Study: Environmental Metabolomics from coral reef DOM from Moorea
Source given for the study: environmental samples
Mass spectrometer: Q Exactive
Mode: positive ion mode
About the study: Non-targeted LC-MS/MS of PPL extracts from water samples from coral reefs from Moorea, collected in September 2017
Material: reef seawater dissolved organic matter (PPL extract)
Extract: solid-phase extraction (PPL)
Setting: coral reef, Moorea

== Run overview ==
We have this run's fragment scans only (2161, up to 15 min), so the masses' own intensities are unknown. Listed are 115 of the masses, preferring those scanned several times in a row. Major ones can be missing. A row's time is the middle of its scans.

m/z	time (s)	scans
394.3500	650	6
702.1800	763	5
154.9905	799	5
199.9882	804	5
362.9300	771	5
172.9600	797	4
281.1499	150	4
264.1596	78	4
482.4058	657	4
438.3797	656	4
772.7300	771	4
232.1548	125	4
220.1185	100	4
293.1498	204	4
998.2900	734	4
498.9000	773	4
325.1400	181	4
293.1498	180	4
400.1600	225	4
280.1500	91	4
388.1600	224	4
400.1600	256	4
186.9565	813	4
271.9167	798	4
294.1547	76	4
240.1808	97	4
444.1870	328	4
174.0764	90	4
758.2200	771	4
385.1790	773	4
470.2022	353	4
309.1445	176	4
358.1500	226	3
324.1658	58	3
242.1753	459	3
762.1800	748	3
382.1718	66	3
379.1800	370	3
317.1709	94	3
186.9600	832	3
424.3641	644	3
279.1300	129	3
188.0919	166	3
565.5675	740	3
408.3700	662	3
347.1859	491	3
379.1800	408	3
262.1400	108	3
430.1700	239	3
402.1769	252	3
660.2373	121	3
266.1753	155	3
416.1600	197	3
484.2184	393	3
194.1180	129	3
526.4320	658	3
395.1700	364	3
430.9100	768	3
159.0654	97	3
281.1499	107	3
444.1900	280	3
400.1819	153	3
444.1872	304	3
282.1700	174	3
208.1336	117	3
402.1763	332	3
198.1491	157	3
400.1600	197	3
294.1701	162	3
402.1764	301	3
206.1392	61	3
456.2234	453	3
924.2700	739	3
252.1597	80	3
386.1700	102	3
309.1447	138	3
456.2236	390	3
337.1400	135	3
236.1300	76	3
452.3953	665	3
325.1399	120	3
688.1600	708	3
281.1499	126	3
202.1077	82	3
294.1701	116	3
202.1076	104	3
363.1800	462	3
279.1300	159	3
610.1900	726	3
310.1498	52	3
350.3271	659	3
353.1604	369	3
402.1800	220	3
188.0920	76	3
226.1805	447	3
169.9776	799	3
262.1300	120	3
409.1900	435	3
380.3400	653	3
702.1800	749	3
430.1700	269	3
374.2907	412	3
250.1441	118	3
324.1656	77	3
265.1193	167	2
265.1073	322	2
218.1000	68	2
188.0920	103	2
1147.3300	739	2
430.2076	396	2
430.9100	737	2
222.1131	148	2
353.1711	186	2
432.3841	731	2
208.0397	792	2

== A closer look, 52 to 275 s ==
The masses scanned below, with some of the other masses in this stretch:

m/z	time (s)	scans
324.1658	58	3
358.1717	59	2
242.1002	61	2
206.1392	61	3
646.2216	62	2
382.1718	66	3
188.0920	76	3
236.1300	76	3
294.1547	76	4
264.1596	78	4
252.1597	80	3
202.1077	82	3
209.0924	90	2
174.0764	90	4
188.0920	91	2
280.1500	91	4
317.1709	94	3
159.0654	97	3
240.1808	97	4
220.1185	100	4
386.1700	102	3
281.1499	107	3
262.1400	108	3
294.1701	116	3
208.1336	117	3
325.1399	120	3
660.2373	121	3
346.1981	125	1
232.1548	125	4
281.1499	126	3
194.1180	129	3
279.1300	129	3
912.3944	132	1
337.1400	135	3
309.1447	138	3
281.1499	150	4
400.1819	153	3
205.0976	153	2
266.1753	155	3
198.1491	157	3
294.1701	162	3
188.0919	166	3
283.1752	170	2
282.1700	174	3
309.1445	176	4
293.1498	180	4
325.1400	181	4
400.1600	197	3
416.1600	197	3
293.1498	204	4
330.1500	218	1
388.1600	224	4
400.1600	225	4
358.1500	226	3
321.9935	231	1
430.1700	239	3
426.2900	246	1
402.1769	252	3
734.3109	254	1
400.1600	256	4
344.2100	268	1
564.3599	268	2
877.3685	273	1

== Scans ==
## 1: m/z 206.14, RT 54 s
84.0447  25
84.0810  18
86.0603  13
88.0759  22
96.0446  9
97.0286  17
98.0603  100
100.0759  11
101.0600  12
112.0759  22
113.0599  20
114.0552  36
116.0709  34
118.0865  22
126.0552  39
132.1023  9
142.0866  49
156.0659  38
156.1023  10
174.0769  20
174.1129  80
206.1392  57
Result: Fragments with one fitting formula: 174.1129 C8H16NO3+, 132.1023 C6H14NO2+, 118.0865 C5H12NO2+, 116.0709 C5H10NO2+, 101.0600 C5H9O2+, 100.0759 C5H10NO+, 88.0759 C4H10NO+, 86.0603 C4H8NO+, 84.0810 C5H10N+. Commonly read as 84.0810 (lysine or pipecolate immonium), though other structures fit.

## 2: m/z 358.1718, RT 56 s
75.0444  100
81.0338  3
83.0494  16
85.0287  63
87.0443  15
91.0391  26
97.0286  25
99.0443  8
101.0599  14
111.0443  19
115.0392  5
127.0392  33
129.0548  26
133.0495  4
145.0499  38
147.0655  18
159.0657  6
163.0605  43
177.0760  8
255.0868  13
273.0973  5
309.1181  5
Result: Fragments with one fitting formula: 163.0605 C6H11O5+, 147.0655 C6H11O4+, 145.0499 C6H9O4+, 129.0548 C6H9O3+, 127.0392 C6H7O3+, 111.0443 C6H7O2+, 101.0599 C5H9O2+, 99.0443 C5H7O2+, 97.0286 C5H5O2+, 91.0391 C3H7O3+, 87.0443 C4H7O2+, 85.0287 C4H5O2+, 83.0494 C5H7O+, 75.0444 C3H7O2+. Commonly read as 163.0605 (hexose oxonium), though other structures fit.

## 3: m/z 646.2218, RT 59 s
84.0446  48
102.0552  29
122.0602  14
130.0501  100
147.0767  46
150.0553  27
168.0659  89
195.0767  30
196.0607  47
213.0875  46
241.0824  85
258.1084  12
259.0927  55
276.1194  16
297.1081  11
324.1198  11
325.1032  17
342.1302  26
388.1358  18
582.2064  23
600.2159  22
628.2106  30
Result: Fragments with one fitting formula: 168.0659 C8H10NO3+, 147.0767 C5H11N2O3+, 130.0501 C5H8NO3+, 122.0602 C7H8NO+, 102.0552 C4H8NO2+, 84.0446 C4H6NO+. Commonly read as 84.0446 (glutamate or glutamine fragment), though other structures fit.

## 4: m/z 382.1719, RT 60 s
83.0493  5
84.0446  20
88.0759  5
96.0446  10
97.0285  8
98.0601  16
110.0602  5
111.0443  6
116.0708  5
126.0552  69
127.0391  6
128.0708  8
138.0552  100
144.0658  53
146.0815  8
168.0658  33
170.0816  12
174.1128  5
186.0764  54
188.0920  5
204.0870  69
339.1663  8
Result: Fragments with one fitting formula: 174.1128 C8H16NO3+, 170.0816 C8H12NO3+, 168.0658 C8H10NO3+, 146.0815 C6H12NO3+, 144.0658 C6H10NO3+, 138.0552 C7H8NO2+, 128.0708 C6H10NO2+, 127.0391 C6H7O3+, 126.0552 C6H8NO2+, 111.0443 C6H7O2+, 98.0601 C5H8NO+, 97.0285 C5H5O2+, 96.0446 C5H6NO+, 88.0759 C4H10NO+, 84.0446 C4H6NO+, 83.0493 C5H7O+. Commonly read as 84.0446 (glutamate or glutamine fragment), though other structures fit.

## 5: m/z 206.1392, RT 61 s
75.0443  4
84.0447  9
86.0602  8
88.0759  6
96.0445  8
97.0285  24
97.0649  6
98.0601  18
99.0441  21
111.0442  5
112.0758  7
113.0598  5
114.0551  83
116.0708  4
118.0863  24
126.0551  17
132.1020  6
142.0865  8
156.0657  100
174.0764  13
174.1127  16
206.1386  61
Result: Fragments with one fitting formula: 174.1127 C8H16NO3+, 132.1020 C6H14NO2+, 118.0863 C5H12NO2+, 88.0759 C4H10NO+, 86.0602 C4H8NO+.

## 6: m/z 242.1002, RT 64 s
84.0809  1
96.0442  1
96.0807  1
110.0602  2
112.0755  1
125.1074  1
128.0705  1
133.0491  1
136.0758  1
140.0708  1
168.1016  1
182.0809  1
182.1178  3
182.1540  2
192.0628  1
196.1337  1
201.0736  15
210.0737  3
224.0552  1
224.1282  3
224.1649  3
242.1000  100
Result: Fragments with one fitting formula: 128.0705 C6H10NO2+, 112.0755 C6H10NO+, 96.0807 C6H10N+, 96.0442 C5H6NO+, 84.0809 C5H10N+.

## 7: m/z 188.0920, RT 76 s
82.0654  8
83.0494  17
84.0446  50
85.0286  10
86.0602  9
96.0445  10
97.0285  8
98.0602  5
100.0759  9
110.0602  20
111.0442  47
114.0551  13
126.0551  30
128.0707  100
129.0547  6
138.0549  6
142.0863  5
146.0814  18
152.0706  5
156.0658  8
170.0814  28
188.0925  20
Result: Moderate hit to Alaremycin 2, CC(=O)NC(C)C(=O)CCC(=O)O; C8H13NO4 as [M+H]+. The formula is firmer than the structure. Belongs to Organic acids and derivatives / Keto acids and derivatives.
Peaks: 82.0654: C5H8N+ (C3H6O4 lost); 83.0494: C5H7O+ (C3H7NO3 lost); 86.0602: C4H8NO+ (C4H6O3 lost); 100.0759: C5H10NO+ (C3H4O3 lost); 110.0602: C6H8NO+ (C2H6O3 lost); 111.0442: C6H7O2+ (C2H7NO2 lost); 128.0707: C6H10NO2+ (C2H4O2 lost); 129.0547: C6H9O3+ (C2H5NO lost); 142.0863: C7H12NO2+ (CH2O2 lost); 146.0814: C6H12NO3+ (C2H2O lost); 170.0814: C8H12NO3+ (H2O lost); 188.0925: precursor

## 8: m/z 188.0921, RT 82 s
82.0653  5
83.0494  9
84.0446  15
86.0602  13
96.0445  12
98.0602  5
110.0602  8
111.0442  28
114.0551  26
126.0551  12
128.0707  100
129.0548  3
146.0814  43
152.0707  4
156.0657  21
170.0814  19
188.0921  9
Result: Formula C8H13NO4, ion [M+H]+. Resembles Alaremycin 2 (CC(=O)NC(C)C(=O)CCC(=O)O) but not peak for peak; possibly an isomer.
Peaks: 82.0653: C5H8N+ (C3H6O4 lost); 83.0494: C5H7O+ (C3H7NO3 lost); 86.0602: C4H8NO+ (C4H6O3 lost); 110.0602: C6H8NO+ (C2H6O3 lost); 111.0442: C6H7O2+ (C2H7NO2 lost); 128.0707: C6H10NO2+ (C2H4O2 lost); 129.0548: C6H9O3+ (C2H5NO lost); 146.0814: C6H12NO3+ (C2H2O lost); 170.0814: C8H12NO3+ (H2O lost); 188.0921: precursor

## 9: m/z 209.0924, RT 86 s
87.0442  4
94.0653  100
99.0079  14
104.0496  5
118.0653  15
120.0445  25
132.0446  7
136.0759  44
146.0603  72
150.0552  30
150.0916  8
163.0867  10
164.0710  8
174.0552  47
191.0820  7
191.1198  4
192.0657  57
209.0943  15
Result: [M+H]+, C10H12N2O3, Nc1ccccc1C(=O)CC(N)C(=O)O, Kynurenine [level 2]. Compound class: Organooxygen compounds.
Peaks: 94.0653: C6H8N+ (C4H5NO3 lost); 99.0079: C4H3O3+ (C6H10N2 lost); 104.0496: C7H6N+ (C3H7NO3 lost); 118.0653: C8H8N+ (C2H5NO3 lost); 120.0445: C7H6NO+ (C3H7NO2 lost); 132.0446: C8H6NO+ (C2H7NO2 lost); 136.0759: C8H10NO+ (C2H3NO2 lost); 146.0603: C9H8NO+ (CH5NO2 lost); 150.0552: C8H8NO2+ (C2H5NO lost); 163.0867: C9H11N2O+ (CH2O2 lost); 164.0710: C9H10NO2+ (CH3NO lost); 174.0552: C10H8NO2+ (H2O + NH3 lost); 192.0657: C10H10NO3+ (NH3 lost); 209.0943: precursor

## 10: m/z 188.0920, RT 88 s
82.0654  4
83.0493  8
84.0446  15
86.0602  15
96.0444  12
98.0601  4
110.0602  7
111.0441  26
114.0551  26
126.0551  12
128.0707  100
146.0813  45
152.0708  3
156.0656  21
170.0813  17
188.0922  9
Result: C8H13NO4, [M+H]+: Alaremycin 2 or an isomer (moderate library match). CC(=O)NC(C)C(=O)CCC(=O)O. Belongs to Keto acids and derivatives.
Peaks: 82.0654: C5H8N+ (C3H6O4 lost); 83.0493: C5H7O+ (C3H7NO3 lost); 86.0602: C4H8NO+ (C4H6O3 lost); 110.0602: C6H8NO+ (C2H6O3 lost); 111.0441: C6H7O2+ (C2H7NO2 lost); 128.0707: C6H10NO2+ (C2H4O2 lost); 146.0813: C6H12NO3+ (C2H2O lost); 170.0813: C8H12NO3+ (H2O lost); 188.0922: precursor

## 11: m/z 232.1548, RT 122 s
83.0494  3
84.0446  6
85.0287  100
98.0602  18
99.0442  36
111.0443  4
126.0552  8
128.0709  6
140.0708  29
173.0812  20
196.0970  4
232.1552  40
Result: Lipid: CAR 4:0 (C11H21NO4, [M+H]+). Branching and the place of the chain on the backbone are not determined.
Peaks: 84.0446: C4H6NO+ (C7H16O3 lost); 85.0287: C4H5O2+ (C7H17NO2 lost); 98.0602: C5H8NO+ (C6H14O3 lost); 99.0442: C5H7O2+ (C6H15NO2 lost); 111.0443: C6H7O2+; 126.0552: C6H8NO2+; 128.0709: C6H10NO2+ (C5H12O2 lost); 173.0812: C8H13O4+ (C3H9N lost); 232.1552: precursor

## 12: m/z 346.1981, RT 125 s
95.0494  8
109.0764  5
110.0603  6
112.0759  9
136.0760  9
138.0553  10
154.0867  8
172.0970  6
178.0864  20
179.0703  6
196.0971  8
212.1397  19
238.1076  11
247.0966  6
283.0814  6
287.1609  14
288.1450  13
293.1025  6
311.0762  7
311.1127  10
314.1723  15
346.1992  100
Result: Fragments with one fitting formula: 172.0970 C8H14NO3+, 154.0867 C8H12NO2+, 138.0553 C7H8NO2+, 136.0760 C8H10NO+, 112.0759 C6H10NO+, 110.0603 C6H8NO+, 109.0764 C6H9N2+, 95.0494 C6H7O+. Commonly read as 136.0760 (tyrosine immonium), though other structures fit.

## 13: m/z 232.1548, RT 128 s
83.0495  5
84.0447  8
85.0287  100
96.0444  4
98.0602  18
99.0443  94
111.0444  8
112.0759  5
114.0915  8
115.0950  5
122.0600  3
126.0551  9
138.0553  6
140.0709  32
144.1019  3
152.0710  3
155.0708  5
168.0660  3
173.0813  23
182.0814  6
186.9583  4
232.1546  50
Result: Level 3: CAR 4:0 | C11H21NO4 | [M+H]+.
Peaks: 83.0495: C5H7O+ (C6H15NO3 lost); 84.0447: C4H6NO+ (C7H16O3 lost); 85.0287: C4H5O2+ (C7H17NO2 lost); 98.0602: C5H8NO+ (C6H14O3 lost); 99.0443: C5H7O2+ (C6H15NO2 lost); 111.0444: C6H7O2+; 112.0759: C6H10NO+ (C5H12O3 lost); 114.0915: C6H12NO+ (C5H10O3 lost); 126.0551: C6H8NO2+; 155.0708: C8H11O3+; 173.0813: C8H13O4+ (C3H9N lost); 232.1546: precursor

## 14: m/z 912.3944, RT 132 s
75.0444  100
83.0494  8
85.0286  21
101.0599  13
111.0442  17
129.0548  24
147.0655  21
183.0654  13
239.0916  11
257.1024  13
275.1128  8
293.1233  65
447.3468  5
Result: Fragments with one fitting formula: 147.0655 C6H11O4+, 129.0548 C6H9O3+, 111.0442 C6H7O2+, 101.0599 C5H9O2+, 85.0286 C4H5O2+, 83.0494 C5H7O+, 75.0444 C3H7O2+.

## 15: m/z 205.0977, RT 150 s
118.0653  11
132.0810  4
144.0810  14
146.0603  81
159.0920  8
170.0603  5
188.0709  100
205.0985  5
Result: [M+H]+, C11H12N2O2, NC(Cc1c[nH]c2ccccc12)C(=O)O, Tryptophan [level 2] Ambiguous: O=C(O)CNCc1c[nH]c2ccccc12 fits too. Class: Organoheterocyclic compounds > Indoles and derivatives.
Peaks: 118.0653: C8H8N+ (C3H5NO2 lost); 132.0810: C9H10N+ (C2H3NO2 lost); 144.0810: C10H10N+ (CH3NO2 lost); 146.0603: C9H8NO+ (C2H5NO lost); 159.0920: C10H11N2+ (CH2O2 lost); 170.0603: C11H8NO+ (H2O + NH3 lost); 188.0709: C11H10NO2+ (NH3 lost); 205.0985: precursor

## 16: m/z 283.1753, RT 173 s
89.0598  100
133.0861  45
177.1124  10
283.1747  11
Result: Neutral formula C12H26O7 ([M+H]+); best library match Hexaethylene glycol, SMILES C(COCCO)OCCOCCOCCOCCO. (Organic oxygen compounds > Organooxygen compounds).
Peaks: 89.0598: C4H9O2+ (C8H18O5 lost); 133.0861: C6H13O3+ (C6H14O4 lost); 177.1124: C8H17O4+ (C4H10O3 lost); 283.1747: precursor

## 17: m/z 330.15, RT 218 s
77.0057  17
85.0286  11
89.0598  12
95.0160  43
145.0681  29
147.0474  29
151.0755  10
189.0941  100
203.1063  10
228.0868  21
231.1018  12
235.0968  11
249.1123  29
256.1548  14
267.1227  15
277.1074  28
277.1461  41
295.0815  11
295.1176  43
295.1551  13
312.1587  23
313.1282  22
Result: Fragments with one fitting formula: 151.0755 C9H11O2+, 89.0598 C4H9O2+, 85.0286 C4H5O2+.

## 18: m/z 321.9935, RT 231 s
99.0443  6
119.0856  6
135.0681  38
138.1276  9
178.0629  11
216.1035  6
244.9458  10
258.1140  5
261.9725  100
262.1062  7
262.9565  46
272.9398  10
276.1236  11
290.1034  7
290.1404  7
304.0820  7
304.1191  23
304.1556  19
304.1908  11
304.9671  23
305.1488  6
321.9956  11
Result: Fragments with one fitting formula: 119.0856 C9H11+, 99.0443 C5H7O2+.

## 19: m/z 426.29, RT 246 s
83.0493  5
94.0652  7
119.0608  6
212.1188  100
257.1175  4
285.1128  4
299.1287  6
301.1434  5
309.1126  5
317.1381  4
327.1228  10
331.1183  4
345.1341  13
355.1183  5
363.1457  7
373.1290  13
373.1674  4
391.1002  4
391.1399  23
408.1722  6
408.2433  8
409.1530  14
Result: Fragments with one fitting formula: 119.0608 C7H7N2+, 94.0652 C6H8N+.

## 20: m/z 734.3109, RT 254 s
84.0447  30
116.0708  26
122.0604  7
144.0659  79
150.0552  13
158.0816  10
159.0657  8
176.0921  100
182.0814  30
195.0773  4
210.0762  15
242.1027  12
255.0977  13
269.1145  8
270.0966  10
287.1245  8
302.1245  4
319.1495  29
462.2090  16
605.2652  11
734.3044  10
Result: Fragments with one fitting formula: 159.0657 C7H11O4+, 158.0816 C7H12NO3+, 144.0659 C6H10NO3+, 122.0604 C7H8NO+, 116.0708 C5H10NO2+, 84.0447 C4H6NO+. Commonly read as 84.0447 (glutamate or glutamine fragment), though other structures fit.

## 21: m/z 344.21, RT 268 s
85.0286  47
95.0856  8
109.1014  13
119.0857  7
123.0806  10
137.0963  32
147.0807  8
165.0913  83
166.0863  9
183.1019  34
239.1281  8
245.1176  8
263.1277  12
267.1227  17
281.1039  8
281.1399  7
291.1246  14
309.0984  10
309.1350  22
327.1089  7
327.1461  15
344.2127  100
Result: Fragments with one fitting formula: 165.0913 C10H13O2+, 137.0963 C9H13O+, 123.0806 C8H11O+, 119.0857 C9H11+, 109.1014 C8H13+, 95.0856 C7H11+, 85.0286 C4H5O2+.

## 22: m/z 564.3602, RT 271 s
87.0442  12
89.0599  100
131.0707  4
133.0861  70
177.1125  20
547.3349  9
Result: dodecaethylene glycol, C24H50O13, [M+NH4]+, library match (level 2). SMILES OCCOCCOCCOCCOCCOCCOCCOCCOCCOCCOCCOCCO. Compound class: Organooxygen compounds.
Peaks: 87.0442: C4H7O2+; 89.0599: C4H9O2+; 131.0707: C6H11O3+; 133.0861: C6H13O3+; 177.1125: C8H17O4+; 547.3349: C24H51O13+ (NH3 lost)

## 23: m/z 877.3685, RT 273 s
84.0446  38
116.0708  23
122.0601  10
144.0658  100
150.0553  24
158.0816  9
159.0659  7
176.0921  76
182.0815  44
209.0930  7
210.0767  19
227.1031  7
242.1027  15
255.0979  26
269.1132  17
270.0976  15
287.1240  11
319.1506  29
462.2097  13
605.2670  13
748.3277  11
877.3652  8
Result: Fragments with one fitting formula: 159.0659 C7H11O4+, 158.0816 C7H12NO3+, 144.0658 C6H10NO3+, 122.0601 C7H8NO+, 116.0708 C5H10NO2+, 84.0446 C4H6NO+. Commonly read as 84.0446 (glutamate or glutamine fragment), though other structures fit.

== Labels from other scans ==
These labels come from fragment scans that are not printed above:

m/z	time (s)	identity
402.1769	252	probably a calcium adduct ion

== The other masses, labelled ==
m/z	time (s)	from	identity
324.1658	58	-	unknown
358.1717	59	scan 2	unknown
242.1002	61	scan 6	unknown
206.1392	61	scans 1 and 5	unknown
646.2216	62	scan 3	unknown
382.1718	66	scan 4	unknown
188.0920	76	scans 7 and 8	tentatively Alaremycin 2 or an isomer, C8H13NO4 [M+H]+
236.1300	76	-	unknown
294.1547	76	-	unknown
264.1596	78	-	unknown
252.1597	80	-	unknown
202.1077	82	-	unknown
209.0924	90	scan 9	putatively Kynurenine, C10H12N2O3 [M+H]+
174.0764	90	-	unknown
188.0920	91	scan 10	tentatively Alaremycin 2 or an isomer, C8H13NO4 [M+H]+
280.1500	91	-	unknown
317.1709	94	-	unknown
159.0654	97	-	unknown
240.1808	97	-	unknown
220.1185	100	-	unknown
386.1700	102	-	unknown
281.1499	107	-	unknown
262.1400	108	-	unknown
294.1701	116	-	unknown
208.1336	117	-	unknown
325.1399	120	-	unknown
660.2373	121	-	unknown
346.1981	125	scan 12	unknown
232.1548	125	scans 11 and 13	CAR 4:0, C11H21NO4 [M+H]+
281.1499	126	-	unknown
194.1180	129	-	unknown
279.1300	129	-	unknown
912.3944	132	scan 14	unknown
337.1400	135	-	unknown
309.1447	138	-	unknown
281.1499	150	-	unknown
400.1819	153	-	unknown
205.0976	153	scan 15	putatively Tryptophan or an isomer, C11H12N2O2 [M+H]+
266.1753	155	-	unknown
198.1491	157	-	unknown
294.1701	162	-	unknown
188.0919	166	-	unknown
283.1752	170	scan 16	putatively Hexaethylene glycol, C12H26O7 [M+H]+, usually a lab contaminant
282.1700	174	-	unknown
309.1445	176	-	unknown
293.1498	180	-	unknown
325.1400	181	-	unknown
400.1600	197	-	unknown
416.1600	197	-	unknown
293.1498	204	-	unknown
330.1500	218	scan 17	unknown
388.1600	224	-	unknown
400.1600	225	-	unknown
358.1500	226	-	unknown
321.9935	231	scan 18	unknown
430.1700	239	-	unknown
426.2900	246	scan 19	unknown
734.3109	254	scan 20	unknown
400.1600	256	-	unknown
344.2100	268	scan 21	unknown
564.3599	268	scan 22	putatively dodecaethylene glycol, C24H50O13 [M+NH4]+, usually a lab contaminant
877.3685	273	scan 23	unknown